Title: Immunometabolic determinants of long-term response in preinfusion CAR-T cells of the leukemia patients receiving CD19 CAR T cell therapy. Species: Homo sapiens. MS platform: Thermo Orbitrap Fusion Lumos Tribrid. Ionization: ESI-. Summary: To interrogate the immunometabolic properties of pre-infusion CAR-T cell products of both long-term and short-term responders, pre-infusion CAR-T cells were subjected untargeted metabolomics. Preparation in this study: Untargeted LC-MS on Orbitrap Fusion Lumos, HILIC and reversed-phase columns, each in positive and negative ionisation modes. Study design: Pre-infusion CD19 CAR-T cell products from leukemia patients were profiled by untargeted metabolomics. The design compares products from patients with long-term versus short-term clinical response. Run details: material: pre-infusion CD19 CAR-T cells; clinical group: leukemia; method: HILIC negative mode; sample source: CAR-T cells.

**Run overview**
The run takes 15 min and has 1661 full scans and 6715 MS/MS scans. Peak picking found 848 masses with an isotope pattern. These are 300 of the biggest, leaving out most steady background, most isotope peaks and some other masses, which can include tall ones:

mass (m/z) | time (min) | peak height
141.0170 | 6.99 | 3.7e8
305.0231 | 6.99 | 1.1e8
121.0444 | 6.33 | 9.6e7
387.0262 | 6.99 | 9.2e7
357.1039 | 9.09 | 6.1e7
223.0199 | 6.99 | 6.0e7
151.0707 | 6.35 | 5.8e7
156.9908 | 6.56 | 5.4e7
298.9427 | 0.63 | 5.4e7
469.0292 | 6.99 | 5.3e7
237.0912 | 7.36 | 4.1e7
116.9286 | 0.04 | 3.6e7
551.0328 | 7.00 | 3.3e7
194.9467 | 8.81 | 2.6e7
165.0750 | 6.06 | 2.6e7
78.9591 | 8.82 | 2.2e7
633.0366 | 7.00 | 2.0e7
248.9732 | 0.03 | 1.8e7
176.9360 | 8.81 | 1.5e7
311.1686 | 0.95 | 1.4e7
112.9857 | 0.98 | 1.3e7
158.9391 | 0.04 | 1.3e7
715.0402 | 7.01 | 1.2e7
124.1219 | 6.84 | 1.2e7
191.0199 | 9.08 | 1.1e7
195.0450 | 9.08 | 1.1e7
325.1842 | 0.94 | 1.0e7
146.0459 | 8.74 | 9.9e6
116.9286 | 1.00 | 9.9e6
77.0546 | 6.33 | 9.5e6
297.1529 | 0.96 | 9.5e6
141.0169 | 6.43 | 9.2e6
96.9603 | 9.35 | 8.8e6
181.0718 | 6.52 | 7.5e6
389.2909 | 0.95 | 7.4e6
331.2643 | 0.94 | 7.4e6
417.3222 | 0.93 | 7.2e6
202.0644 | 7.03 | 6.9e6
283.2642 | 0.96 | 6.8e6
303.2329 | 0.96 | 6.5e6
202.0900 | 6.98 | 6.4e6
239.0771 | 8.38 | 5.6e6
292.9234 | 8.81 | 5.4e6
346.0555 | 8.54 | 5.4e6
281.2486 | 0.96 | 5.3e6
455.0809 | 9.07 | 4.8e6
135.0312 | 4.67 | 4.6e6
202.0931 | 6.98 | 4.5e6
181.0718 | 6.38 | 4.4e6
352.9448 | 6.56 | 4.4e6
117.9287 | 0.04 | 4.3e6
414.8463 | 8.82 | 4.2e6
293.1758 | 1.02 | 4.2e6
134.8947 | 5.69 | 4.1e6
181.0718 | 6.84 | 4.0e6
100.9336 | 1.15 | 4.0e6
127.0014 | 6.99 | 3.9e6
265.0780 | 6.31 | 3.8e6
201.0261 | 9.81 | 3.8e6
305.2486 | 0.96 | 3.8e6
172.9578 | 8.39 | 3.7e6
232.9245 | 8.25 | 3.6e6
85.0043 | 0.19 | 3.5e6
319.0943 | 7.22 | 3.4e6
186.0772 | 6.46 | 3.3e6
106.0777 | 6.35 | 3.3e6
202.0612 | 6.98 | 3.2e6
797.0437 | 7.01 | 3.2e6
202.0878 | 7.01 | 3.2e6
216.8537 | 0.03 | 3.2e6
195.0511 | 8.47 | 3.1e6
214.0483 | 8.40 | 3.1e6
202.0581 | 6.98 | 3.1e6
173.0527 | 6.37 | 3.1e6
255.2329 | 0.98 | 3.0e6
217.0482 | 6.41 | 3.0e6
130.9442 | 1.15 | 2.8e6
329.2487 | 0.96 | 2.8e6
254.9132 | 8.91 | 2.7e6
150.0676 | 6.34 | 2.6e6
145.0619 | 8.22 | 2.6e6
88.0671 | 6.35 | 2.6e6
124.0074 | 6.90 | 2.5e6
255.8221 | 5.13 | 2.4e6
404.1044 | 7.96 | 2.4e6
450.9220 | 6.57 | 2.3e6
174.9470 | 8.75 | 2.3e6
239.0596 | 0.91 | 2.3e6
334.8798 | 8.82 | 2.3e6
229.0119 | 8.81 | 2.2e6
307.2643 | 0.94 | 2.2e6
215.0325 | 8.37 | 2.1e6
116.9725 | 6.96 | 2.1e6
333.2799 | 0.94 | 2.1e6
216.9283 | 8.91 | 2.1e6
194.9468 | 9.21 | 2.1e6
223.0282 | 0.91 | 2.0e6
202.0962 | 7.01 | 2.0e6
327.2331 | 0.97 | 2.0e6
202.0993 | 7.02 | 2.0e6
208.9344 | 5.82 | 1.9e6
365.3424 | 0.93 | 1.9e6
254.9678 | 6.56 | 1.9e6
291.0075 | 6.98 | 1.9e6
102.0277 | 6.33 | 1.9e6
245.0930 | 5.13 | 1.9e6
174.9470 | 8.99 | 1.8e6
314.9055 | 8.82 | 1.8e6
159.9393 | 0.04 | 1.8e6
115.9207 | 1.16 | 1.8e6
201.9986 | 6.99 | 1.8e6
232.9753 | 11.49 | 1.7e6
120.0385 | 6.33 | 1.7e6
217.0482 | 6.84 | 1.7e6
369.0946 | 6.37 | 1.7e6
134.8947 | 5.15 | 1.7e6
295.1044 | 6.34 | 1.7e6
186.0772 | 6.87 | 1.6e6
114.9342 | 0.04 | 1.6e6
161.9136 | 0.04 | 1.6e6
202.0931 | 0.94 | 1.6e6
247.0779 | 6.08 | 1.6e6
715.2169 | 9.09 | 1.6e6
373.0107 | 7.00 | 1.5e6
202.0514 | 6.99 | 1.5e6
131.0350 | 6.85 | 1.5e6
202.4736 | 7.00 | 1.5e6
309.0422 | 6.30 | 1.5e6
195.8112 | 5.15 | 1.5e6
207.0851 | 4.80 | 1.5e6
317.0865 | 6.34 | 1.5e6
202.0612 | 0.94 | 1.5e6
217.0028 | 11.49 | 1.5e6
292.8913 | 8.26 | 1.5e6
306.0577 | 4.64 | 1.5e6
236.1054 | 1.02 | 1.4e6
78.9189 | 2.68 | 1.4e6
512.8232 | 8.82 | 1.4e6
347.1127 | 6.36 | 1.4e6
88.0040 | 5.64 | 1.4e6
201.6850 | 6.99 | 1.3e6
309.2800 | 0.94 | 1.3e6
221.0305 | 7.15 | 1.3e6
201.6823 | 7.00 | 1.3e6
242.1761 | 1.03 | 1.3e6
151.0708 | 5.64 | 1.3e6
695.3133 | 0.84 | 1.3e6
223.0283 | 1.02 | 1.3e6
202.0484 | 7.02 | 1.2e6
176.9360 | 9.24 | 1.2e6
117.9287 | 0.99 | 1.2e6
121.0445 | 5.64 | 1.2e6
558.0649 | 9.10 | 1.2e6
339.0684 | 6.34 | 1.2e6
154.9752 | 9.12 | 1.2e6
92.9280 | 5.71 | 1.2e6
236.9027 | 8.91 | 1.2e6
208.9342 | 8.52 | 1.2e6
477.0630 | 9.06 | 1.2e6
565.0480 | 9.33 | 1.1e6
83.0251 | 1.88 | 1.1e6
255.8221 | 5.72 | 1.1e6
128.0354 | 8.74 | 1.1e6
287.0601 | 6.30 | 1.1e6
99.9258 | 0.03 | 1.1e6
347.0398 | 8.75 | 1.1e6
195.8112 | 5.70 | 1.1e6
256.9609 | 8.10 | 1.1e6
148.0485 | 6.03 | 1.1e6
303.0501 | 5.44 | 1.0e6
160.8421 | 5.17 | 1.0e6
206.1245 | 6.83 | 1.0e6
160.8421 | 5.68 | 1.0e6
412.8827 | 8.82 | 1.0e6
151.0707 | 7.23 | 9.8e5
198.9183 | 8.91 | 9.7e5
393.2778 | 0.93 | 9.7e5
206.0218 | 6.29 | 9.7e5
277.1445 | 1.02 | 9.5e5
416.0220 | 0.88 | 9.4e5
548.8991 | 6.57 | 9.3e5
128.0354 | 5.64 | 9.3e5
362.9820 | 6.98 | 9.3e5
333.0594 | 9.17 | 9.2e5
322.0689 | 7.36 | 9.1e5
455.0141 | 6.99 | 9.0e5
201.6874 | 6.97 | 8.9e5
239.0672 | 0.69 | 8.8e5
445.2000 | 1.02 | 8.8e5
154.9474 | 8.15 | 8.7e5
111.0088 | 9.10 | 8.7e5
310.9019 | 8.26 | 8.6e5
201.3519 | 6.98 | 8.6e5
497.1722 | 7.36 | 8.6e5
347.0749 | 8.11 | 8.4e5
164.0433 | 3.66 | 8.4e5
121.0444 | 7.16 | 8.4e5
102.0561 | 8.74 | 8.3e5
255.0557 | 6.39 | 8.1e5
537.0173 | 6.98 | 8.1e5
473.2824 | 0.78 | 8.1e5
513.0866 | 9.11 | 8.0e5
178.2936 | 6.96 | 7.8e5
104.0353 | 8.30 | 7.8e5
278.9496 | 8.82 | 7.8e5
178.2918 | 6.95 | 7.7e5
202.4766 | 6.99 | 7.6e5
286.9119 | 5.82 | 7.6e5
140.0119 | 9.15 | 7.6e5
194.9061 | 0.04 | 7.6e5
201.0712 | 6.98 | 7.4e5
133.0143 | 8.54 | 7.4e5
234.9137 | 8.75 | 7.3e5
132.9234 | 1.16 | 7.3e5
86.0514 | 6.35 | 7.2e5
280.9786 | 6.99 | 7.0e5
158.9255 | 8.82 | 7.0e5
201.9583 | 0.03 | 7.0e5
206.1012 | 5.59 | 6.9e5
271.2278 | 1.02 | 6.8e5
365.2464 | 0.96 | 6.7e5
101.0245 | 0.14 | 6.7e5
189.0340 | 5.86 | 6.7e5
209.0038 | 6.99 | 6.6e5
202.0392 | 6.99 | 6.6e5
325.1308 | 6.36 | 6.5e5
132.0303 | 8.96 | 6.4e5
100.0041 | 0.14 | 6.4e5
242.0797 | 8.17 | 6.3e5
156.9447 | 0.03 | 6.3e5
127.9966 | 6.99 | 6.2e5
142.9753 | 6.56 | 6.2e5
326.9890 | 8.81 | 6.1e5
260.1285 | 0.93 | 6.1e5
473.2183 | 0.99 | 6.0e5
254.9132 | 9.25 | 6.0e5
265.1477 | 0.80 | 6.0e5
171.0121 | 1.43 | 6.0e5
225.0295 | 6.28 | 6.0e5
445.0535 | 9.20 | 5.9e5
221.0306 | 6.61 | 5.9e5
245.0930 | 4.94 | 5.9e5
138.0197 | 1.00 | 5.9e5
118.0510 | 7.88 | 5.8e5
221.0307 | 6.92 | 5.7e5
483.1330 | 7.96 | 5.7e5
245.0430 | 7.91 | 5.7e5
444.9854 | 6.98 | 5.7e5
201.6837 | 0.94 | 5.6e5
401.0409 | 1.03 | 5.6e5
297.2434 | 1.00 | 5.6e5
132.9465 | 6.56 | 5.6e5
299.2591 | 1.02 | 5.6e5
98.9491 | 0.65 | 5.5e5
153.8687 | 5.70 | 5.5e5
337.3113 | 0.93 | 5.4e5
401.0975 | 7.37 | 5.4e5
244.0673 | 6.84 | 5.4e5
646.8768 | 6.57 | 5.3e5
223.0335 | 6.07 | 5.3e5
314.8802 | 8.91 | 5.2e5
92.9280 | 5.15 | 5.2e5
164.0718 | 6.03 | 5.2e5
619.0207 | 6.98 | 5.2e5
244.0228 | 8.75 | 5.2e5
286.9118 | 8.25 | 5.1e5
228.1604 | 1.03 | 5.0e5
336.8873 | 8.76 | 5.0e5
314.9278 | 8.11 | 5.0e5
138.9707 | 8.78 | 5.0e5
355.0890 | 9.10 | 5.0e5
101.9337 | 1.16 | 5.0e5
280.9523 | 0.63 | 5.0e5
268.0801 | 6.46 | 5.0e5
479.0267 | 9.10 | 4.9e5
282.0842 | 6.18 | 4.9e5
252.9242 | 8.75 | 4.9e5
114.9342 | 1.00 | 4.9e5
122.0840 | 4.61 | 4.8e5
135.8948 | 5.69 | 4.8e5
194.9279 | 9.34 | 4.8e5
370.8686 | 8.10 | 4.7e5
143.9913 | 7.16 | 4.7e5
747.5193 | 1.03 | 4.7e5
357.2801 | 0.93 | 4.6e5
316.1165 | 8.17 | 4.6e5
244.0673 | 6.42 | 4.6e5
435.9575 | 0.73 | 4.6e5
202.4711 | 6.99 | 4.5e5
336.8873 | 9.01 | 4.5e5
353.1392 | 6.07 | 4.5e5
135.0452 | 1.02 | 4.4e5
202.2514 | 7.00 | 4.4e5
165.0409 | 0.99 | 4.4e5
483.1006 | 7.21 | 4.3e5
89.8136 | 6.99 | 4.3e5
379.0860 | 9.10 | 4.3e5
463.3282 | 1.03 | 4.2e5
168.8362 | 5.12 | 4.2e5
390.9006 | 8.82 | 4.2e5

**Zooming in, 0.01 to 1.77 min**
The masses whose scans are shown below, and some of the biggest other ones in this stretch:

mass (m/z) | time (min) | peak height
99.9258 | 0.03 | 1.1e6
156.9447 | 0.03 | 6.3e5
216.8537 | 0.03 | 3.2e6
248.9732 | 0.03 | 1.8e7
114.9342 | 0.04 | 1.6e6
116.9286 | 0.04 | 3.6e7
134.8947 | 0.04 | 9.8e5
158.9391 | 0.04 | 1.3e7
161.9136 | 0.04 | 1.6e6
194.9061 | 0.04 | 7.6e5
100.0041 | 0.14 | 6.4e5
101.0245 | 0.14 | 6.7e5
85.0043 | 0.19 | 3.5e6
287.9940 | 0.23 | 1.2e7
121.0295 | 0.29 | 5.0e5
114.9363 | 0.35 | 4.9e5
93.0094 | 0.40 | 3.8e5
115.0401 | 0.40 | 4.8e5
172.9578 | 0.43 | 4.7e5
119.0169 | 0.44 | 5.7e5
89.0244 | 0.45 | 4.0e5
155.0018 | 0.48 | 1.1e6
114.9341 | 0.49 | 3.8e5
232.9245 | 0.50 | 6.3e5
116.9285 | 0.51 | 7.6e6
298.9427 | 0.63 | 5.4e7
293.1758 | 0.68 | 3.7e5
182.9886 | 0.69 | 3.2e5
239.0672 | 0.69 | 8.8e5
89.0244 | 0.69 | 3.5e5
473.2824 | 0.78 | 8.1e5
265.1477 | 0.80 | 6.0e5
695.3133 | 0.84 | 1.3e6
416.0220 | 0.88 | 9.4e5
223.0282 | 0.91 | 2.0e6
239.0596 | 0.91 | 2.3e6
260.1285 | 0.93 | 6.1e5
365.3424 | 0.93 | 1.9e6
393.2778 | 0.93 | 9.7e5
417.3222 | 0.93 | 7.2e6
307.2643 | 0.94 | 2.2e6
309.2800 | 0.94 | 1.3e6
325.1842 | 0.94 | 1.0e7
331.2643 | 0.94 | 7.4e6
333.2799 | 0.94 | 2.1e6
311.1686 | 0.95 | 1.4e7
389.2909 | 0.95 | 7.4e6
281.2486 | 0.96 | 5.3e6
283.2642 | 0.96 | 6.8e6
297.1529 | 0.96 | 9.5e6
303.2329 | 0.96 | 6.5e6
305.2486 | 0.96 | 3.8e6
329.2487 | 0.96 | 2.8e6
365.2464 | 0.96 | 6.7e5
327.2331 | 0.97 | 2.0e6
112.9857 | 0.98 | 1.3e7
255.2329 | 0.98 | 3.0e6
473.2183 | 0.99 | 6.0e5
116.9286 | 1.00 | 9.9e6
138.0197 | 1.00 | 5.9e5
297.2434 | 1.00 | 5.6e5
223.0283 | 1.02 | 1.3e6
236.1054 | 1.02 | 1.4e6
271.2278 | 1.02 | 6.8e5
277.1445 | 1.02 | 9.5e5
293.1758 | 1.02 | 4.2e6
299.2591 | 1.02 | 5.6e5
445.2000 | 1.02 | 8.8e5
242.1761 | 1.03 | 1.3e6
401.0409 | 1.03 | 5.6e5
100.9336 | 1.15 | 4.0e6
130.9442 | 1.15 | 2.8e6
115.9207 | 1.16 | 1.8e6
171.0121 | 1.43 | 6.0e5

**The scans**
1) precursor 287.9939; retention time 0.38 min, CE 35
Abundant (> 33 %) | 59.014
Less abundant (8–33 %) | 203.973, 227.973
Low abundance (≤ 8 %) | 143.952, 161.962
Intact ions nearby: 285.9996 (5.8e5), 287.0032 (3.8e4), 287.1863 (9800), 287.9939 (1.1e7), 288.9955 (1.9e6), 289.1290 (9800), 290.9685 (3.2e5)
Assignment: Fragments with one fitting formula: 59.014 C2H3O2-. Candidate ion formulas, none certain: C8H6N3O7S-, score 0.13; C8H8N3O5P2-, score 0.09. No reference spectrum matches.

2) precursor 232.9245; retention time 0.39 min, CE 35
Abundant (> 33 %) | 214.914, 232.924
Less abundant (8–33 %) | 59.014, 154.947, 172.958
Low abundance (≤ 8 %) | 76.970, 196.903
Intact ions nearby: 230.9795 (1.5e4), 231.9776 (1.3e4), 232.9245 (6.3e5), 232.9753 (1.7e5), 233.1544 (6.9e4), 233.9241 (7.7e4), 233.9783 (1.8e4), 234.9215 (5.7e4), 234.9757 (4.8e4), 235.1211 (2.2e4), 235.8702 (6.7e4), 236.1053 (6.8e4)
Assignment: Likely inorganic or metal-containing ion. Confidence 0.80.

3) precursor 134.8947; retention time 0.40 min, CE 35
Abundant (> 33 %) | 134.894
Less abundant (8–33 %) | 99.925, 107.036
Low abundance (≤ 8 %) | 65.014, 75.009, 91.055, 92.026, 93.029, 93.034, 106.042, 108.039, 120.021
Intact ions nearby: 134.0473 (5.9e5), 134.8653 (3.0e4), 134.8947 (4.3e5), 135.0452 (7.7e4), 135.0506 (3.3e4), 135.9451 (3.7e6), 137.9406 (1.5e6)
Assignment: No formula scored well. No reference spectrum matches.

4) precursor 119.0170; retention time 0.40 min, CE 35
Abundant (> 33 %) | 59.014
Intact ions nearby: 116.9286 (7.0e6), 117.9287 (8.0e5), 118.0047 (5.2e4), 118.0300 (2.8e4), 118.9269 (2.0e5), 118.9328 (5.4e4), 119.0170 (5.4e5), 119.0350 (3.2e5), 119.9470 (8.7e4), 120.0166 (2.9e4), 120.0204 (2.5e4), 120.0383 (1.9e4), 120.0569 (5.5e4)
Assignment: Likely formula C4H8O2S ([M-H]-, ion C4H7O2S-). Confidence 0.89. The spectrum may be mixed.
Assigned peaks:
- 59.014 C2H3O2- (loss of C2H4S)
Chance of each structure for C4H8O2S [M-H]-:
- 3-(Methylthio)propionic acid, CSCCC(=O)O (0.21)
- 2-sulfanylethyl acetate, CC(=O)OCCS (0.03)
- something else (0.76)

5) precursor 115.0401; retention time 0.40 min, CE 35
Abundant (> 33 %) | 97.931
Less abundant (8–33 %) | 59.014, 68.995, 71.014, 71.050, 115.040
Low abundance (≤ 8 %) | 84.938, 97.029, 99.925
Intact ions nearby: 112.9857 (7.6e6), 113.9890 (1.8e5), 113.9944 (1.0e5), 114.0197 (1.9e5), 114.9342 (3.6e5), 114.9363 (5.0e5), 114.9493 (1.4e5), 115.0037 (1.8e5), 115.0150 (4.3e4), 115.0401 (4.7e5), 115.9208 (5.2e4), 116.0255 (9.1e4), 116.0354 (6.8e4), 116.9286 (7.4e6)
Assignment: Ion formula C5H7O3-; adduct and structure open. The spectrum may be mixed.

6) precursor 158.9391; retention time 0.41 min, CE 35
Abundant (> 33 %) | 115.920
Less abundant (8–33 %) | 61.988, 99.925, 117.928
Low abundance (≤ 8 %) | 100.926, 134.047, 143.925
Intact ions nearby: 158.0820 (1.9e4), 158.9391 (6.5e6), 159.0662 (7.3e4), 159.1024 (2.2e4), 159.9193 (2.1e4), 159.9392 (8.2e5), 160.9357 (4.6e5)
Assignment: Likely inorganic or metal-containing ion. Confidence 0.80.

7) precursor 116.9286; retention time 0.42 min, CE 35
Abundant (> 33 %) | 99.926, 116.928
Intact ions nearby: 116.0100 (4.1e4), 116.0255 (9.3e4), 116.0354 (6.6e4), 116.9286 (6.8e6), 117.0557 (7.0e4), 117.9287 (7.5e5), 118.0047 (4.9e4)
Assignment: Likely inorganic or metal-containing ion. A better scan would help confirm this. Confidence 0.78.

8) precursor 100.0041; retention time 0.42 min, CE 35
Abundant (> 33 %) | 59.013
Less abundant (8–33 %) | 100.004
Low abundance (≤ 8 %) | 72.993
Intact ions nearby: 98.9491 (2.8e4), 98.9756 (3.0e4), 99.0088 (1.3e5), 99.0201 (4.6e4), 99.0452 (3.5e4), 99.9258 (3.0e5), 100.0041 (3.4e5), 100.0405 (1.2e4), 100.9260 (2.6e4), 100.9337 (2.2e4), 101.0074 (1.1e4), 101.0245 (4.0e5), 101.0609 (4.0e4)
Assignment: Likely formula C3H3NO3 ([M-H]-, ion C3H2NO3-). Much of the strong signal is not assigned to this ion.

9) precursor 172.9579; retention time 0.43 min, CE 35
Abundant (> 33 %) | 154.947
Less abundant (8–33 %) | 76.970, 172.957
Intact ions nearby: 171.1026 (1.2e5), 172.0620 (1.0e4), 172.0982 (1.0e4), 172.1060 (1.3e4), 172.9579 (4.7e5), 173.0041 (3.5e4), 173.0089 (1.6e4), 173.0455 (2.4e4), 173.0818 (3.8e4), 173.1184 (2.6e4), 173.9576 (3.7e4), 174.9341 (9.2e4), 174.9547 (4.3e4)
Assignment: Likely inorganic or metal-containing ion. Confidence 0.80.

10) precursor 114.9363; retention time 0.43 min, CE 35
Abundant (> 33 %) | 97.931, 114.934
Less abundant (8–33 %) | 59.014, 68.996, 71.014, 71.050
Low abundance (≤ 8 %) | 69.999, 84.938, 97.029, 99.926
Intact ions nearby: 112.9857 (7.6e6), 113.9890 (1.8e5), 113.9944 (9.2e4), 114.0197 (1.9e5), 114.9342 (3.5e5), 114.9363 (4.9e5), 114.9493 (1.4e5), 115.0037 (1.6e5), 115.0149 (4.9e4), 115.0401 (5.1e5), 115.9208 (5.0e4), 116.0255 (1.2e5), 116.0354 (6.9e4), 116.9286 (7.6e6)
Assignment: No formula scored well. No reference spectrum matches. The spectrum may be mixed.

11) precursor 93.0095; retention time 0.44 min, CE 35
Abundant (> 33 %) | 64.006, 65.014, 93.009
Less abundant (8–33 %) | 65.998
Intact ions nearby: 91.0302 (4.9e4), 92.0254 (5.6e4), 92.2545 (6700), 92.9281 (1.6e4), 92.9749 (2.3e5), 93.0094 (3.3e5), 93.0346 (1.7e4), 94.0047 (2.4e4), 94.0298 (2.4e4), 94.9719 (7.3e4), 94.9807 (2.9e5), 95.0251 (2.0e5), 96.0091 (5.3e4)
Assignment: [M-H]- of C4H2N2O; best candidate, uncertain: 2-(hydroxymethylidene)propanedinitrile, N#CC(C#N)=CO. Confidence 0.52.
Assigned peaks:
- 64.006 C3N2-•
- 65.014 C3HN2- (loss of CO)
- 65.998 C3NO- (loss of HCN)
- 93.009 precursor
Chance of each structure for C4H2N2O [M-H]-:
- 2-(hydroxymethylidene)propanedinitrile, N#CC(C#N)=CO (0.52)
- something else (0.48)

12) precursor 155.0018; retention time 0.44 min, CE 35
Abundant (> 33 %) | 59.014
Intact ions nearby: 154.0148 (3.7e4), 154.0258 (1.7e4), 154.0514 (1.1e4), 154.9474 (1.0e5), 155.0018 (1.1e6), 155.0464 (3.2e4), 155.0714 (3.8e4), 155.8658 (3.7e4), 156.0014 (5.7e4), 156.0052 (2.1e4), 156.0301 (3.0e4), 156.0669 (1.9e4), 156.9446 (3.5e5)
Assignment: Best ion formula, uncertain: C3H7O5S-. The call may need more than this one scan. Confidence 0.84.
Assigned peaks:
- 59.014 C2H3O2- (loss of CH4O3S)
Chance of each structure for C3H8O5S [M-H]-:
- LLQ, O=S(=O)(O)CC(O)CO (0.45)
- 2,2-dihydroxypropane-1-sulfonic acid, CC(O)(O)CS(=O)(=O)O (0.03)
- something else (0.52)

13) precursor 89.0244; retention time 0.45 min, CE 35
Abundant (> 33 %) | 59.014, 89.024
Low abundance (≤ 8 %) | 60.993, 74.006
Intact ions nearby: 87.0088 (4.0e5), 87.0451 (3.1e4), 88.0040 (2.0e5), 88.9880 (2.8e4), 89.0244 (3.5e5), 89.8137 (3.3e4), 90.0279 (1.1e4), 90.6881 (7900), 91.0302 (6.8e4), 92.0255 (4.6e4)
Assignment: Likely formula C3H6O3 ([M-H]-, ion C3H5O3-). Confidence 0.86.
Assigned peaks:
- 59.014 C2H3O2- (loss of CH2O)
- 60.993 CHO3- (loss of C2H4)
- 89.024 precursor
Chance of each structure for C3H6O3 [M-H]-:
- 3-hydroxypropionic acid, O=C(O)CCO (0.14)
- oxetane-2,2-diol, OC1(O)CCO1 (0.11)
- Methoxyacetic acid, COCC(=O)O (0.07)
- 2-methyloxirane-2,3-diol, CC1(O)OC1O (0.07)
- 2-(hydroxymethyl)oxiran-2-ol, OCC1(O)CO1 (0.06)
- something else (0.55)

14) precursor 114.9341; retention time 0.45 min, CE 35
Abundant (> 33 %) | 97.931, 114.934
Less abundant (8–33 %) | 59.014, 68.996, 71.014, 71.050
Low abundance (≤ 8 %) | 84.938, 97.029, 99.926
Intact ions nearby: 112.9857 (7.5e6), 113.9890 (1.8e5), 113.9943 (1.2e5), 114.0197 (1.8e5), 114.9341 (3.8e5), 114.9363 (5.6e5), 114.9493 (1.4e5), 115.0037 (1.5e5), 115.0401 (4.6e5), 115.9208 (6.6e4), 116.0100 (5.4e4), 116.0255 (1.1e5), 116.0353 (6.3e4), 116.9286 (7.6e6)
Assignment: No formula scored well. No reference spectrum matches. The spectrum may be mixed.

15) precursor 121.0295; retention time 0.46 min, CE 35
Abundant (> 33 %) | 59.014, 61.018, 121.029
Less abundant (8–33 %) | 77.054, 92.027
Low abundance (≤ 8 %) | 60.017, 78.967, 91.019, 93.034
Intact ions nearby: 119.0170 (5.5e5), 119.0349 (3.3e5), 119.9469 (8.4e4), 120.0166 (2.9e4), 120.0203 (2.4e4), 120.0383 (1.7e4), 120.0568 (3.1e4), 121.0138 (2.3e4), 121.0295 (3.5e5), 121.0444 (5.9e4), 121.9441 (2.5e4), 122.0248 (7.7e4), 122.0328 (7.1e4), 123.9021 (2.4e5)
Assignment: Likely formula C7H6O2 ([M-H]-, ion C7H5O2-).

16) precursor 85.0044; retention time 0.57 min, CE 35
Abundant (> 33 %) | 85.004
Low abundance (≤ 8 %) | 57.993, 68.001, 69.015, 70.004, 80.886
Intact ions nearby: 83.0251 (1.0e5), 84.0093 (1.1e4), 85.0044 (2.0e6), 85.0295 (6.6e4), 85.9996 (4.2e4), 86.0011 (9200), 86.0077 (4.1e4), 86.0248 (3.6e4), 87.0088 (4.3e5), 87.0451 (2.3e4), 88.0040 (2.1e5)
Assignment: Likely formula C2H2N2O2 ([M-H]-, ion C2HN2O2-). Confidence 0.93.
Assigned peaks:
- 57.993 CNO2- (loss of HCN)
- 68.001 C2N2O-•
- 85.004 precursor

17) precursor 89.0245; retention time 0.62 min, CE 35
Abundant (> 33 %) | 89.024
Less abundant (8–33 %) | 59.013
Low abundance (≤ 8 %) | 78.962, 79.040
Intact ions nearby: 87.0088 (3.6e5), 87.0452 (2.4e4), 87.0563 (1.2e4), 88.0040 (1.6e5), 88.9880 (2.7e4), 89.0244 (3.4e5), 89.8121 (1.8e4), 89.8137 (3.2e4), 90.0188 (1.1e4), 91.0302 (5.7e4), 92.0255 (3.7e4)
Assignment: Likely formula C3H6O3 ([M-H]-, ion C3H5O3-). Confidence 0.95.
Assigned peaks:
- 59.013 C2H3O2- (loss of CH2O)
- 89.024 precursor
Chance of each structure for C3H6O3 [M-H]-:
- 3-hydroxypropionic acid, O=C(O)CCO (0.36)
- Methoxyacetic acid, COCC(=O)O (0.11)
- 3-(hydroxymethyl)oxiran-2-ol, OCC1OC1O (0.10)
- something else (0.43)

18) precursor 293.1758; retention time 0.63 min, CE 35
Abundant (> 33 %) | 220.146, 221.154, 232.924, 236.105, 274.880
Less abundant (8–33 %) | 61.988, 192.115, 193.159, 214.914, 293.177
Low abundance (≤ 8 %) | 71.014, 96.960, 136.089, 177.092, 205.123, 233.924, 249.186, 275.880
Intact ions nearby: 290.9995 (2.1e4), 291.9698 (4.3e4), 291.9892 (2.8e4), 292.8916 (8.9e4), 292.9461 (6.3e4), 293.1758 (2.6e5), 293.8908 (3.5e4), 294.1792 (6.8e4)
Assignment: Ion formula C17H25O4-; adduct and structure open. Confidence 1.00. Class: Prenol lipids.
Assigned peaks:
- 71.014 C3H3O2-
- 177.092 C11H13O2-
- 192.115 C12H16O2-•
- 193.159 C13H21O-
- 220.146 C14H20O2-•
- 221.154 C14H21O2- (loss of C3H4O2)
- 236.105 C13H16O4-•
- 249.186 C16H25O2- (loss of CO2)
- 293.177 precursor

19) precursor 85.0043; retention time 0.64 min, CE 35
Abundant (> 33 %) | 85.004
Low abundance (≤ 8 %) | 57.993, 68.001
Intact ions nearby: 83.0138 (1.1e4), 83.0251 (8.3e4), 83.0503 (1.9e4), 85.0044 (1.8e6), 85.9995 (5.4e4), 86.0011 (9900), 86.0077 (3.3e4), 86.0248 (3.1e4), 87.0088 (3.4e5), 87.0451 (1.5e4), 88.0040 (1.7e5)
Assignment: Likely formula C2H2N2O2 ([M-H]-, ion C2HN2O2-). Confidence 0.99.
Assigned peaks:
- 57.993 CNO2- (loss of HCN)
- 68.001 C2N2O-•
- 85.004 precursor
Chance of each structure for C2H2N2O2 [M-H]-:
- 1-cyano-N-hydroxyformamide, N#CC(=O)NO (0.50)
- Furoxan, [O-][n+]1ccno1 (0.07)
- something else (0.43)

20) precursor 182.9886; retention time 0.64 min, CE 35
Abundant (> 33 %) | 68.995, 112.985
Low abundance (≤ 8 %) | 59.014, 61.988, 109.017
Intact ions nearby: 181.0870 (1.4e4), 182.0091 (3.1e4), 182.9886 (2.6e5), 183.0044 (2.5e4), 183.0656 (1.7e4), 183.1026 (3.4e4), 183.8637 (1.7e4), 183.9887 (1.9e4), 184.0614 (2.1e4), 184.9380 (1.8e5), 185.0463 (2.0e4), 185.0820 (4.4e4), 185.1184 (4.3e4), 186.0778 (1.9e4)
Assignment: Ion formula C3HF6O2-; adduct and structure open. Confidence 0.99. Class: Organooxygen compounds.
Assigned peaks:
- 68.995 CF3-
- 112.985 C2F3O2- (loss of CHF3)

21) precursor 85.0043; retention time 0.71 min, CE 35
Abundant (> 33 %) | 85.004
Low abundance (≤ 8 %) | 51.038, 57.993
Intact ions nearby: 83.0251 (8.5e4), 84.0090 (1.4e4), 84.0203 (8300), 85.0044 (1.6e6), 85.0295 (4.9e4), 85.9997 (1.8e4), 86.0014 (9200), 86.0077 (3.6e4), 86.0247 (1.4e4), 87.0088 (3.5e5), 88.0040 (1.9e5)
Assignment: Likely formula C2H2N2O2 ([M-H]-, ion C2HN2O2-). Confidence 0.94.
Assigned peaks:
- 57.993 CNO2- (loss of HCN)
- 85.004 precursor

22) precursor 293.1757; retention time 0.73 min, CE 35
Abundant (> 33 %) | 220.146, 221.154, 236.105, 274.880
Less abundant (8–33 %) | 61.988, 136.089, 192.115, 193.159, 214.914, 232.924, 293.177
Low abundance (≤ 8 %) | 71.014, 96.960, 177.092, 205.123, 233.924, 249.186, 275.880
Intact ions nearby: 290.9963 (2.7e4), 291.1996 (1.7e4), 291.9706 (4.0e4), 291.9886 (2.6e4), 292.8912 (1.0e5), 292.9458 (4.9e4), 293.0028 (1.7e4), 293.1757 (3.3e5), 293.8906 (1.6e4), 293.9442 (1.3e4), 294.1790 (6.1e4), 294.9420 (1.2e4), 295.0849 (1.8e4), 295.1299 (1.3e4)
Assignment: Ion formula C17H25O4-; adduct and structure open. Confidence 1.00. Class: Prenol lipids.
Assigned peaks:
- 71.014 C3H3O2-
- 177.092 C11H13O2-
- 193.159 C13H21O-
- 205.123 C13H17O2- (loss of C4H8O2)
- 220.146 C14H20O2-•
- 221.154 C14H21O2- (loss of C3H4O2)
- 236.105 C13H16O4-•
- 249.186 C16H25O2- (loss of CO2)
- 293.177 precursor

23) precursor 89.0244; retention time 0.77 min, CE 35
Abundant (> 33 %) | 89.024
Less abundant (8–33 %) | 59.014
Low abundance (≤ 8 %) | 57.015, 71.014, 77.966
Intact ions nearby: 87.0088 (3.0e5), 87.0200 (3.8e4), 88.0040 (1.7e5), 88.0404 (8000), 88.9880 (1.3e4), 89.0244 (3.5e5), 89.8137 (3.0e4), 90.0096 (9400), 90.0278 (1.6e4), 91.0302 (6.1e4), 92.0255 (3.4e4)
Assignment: Likely formula C3H6O3 ([M-H]-, ion C3H5O3-). Confidence 0.91.
Assigned peaks:
- 59.014 C2H3O2- (loss of CH2O)
- 71.014 C3H3O2- (loss of H2O)
- 89.024 precursor
Chance of each structure for C3H6O3 [M-H]-:
- Dihydroxyacetone, O=C(CO)CO (0.18)
- 3-hydroxypropionic acid, O=C(O)CCO (0.08)
- Methoxyacetic acid, COCC(=O)O (0.05)
- something else (0.69)

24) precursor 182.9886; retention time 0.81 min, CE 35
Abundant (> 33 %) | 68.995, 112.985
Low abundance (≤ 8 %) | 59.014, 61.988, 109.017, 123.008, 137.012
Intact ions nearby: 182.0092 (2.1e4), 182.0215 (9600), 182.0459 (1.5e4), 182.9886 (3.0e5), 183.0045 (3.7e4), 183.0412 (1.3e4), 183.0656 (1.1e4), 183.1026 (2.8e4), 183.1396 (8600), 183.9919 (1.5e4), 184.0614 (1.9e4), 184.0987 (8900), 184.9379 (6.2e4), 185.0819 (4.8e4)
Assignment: Ion formula C3HF6O2-; adduct and structure open. Confidence 0.99. Class: Organooxygen compounds.
Assigned peaks:
- 68.995 CF3-
- 112.985 C2F3O2- (loss of CHF3)

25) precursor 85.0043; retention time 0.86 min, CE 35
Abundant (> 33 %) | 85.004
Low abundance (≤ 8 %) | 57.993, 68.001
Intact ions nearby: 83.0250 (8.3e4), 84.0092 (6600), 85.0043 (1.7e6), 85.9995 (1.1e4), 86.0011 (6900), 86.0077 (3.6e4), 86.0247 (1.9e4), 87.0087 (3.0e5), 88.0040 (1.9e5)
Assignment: Likely formula C2H2N2O2 ([M-H]-, ion C2HN2O2-). Confidence 0.99.
Assigned peaks:
- 57.993 CNO2- (loss of HCN)
- 68.001 C2N2O-•
- 85.004 precursor
Chance of each structure for C2H2N2O2 [M-H]-:
- 1-cyano-N-hydroxyformamide, N#CC(=O)NO (0.50)
- Furoxan, [O-][n+]1ccno1 (0.07)
- something else (0.43)

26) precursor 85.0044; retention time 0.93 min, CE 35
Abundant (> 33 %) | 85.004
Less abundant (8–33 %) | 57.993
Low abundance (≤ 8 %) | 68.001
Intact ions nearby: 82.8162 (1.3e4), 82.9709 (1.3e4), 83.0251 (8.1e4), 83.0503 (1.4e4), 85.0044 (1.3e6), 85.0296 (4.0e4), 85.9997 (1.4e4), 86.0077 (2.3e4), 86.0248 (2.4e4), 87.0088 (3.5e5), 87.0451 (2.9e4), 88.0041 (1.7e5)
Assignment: Likely formula C2H2N2O2 ([M-H]-, ion C2HN2O2-). Confidence 0.99.
Assigned peaks:
- 57.993 CNO2- (loss of HCN)
- 68.001 C2N2O-•
- 85.004 precursor
Chance of each structure for C2H2N2O2 [M-H]-:
- 1-cyano-N-hydroxyformamide, N#CC(=O)NO (0.50)
- Furoxan, [O-][n+]1ccno1 (0.07)
- something else (0.43)

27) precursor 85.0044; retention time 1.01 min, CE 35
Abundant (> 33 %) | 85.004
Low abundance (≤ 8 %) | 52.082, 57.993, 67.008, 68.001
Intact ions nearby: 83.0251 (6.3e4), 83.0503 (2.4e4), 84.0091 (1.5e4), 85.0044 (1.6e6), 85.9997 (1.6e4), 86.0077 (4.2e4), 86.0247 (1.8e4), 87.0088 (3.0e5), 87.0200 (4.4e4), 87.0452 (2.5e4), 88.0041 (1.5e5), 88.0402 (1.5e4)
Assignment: Likely formula C2H2N2O2 ([M-H]-, ion C2HN2O2-). Confidence 0.98.
Assigned peaks:
- 57.993 CNO2- (loss of HCN)
- 68.001 C2N2O-•
- 85.004 precursor
Chance of each structure for C2H2N2O2 [M-H]-:
- 1-cyano-N-hydroxyformamide, N#CC(=O)NO (0.29)
- Furoxan, [O-][n+]1ccno1 (0.09)
- something else (0.62)

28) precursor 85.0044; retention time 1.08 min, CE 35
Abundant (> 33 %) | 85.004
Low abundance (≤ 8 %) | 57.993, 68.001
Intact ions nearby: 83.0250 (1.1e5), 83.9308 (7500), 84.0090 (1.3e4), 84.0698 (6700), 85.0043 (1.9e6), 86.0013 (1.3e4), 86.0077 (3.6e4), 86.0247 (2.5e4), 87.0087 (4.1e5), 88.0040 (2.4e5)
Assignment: Likely formula C2H2N2O2 ([M-H]-, ion C2HN2O2-). Confidence 0.99.
Assigned peaks:
- 57.993 CNO2- (loss of HCN)
- 68.001 C2N2O-•
- 85.004 precursor
Chance of each structure for C2H2N2O2 [M-H]-:
- 1-cyano-N-hydroxyformamide, N#CC(=O)NO (0.50)
- Furoxan, [O-][n+]1ccno1 (0.07)
- something else (0.43)

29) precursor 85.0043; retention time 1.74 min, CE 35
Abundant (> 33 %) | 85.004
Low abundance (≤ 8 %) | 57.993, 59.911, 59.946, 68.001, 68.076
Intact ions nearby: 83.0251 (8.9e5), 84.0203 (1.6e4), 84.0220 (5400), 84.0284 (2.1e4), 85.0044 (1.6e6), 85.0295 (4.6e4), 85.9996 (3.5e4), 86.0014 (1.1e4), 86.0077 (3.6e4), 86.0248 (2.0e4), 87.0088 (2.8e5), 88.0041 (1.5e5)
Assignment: Likely formula C2H2N2O2 ([M-H]-, ion C2HN2O2-). Confidence 0.99.
Assigned peaks:
- 57.993 CNO2- (loss of HCN)
- 68.001 C2N2O-•
- 85.004 precursor
Chance of each structure for C2H2N2O2 [M-H]-:
- 1-cyano-N-hydroxyformamide, N#CC(=O)NO (0.29)
- Furoxan, [O-][n+]1ccno1 (0.10)
- something else (0.61)

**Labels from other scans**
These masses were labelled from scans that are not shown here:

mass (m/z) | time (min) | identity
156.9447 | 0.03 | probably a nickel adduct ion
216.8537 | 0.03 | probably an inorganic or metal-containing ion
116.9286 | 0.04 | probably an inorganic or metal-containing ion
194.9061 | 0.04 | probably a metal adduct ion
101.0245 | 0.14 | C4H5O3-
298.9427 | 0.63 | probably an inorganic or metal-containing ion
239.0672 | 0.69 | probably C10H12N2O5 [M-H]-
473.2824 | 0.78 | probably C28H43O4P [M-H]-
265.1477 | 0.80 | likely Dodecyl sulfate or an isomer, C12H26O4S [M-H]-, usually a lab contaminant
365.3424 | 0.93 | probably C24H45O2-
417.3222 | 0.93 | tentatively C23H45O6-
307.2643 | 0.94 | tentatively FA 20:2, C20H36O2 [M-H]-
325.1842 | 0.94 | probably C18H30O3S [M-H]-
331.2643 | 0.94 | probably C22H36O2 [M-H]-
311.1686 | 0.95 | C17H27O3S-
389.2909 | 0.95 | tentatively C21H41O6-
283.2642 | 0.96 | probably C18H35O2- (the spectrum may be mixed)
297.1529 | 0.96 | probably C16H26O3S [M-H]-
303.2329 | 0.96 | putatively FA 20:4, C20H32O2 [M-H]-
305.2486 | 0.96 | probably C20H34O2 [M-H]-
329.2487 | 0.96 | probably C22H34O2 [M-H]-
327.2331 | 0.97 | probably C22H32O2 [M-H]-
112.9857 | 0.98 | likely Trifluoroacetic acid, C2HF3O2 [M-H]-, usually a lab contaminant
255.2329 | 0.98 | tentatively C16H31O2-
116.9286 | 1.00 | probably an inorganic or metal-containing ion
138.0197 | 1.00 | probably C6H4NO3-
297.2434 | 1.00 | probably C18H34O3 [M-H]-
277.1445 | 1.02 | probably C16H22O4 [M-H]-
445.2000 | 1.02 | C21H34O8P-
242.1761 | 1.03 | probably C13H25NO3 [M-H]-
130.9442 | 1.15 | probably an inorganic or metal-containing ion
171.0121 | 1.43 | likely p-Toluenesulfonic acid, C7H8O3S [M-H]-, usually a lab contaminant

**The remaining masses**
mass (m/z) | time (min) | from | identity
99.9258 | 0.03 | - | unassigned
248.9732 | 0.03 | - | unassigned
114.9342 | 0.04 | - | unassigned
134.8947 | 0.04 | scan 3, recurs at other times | unassigned (perhaps background, or a peak's tail)
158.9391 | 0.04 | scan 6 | probably an inorganic or metal-containing ion
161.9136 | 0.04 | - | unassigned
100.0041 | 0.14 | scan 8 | probably C3H3NO3 [M-H]- (the spectrum may be mixed)
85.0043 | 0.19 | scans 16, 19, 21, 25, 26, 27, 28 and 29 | probably C2H2N2O2 [M-H]-
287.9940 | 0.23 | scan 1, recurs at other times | unassigned (perhaps background, or a peak's tail)
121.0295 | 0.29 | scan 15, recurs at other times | probably C7H6O2 [M-H]- (perhaps background, or a peak's tail)
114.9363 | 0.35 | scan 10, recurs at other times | unassigned (perhaps background, or a peak's tail)
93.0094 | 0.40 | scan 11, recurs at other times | tentatively 2-(hydroxymethylidene)propanedinitrile, C4H2N2O [M-H]- (perhaps background, or a peak's tail)
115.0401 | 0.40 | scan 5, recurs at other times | probably C5H7O3- (the spectrum may be mixed) (perhaps background, or a peak's tail)
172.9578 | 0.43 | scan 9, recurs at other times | probably an inorganic or metal-containing ion (perhaps background, or a peak's tail)
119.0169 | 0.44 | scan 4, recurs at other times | probably C4H8O2S [M-H]- (the spectrum may be mixed) (perhaps background, or a peak's tail)
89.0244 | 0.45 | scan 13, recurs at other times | probably C3H6O3 [M-H]- (perhaps background, or a peak's tail)
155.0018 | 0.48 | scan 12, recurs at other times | tentatively C3H7O5S- (perhaps background, or a peak's tail)
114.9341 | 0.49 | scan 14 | unassigned
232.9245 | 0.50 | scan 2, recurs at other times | probably an inorganic or metal-containing ion (perhaps background, or a peak's tail)
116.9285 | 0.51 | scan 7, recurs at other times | probably an inorganic or metal-containing ion (perhaps background, or a peak's tail)
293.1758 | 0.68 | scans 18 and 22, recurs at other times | C17H25O4- (perhaps background, or a peak's tail)
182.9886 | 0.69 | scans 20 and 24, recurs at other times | C3HF6O2- (perhaps background, or a peak's tail)
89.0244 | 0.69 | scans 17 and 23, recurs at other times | probably C3H6O3 [M-H]- (perhaps background, or a peak's tail)
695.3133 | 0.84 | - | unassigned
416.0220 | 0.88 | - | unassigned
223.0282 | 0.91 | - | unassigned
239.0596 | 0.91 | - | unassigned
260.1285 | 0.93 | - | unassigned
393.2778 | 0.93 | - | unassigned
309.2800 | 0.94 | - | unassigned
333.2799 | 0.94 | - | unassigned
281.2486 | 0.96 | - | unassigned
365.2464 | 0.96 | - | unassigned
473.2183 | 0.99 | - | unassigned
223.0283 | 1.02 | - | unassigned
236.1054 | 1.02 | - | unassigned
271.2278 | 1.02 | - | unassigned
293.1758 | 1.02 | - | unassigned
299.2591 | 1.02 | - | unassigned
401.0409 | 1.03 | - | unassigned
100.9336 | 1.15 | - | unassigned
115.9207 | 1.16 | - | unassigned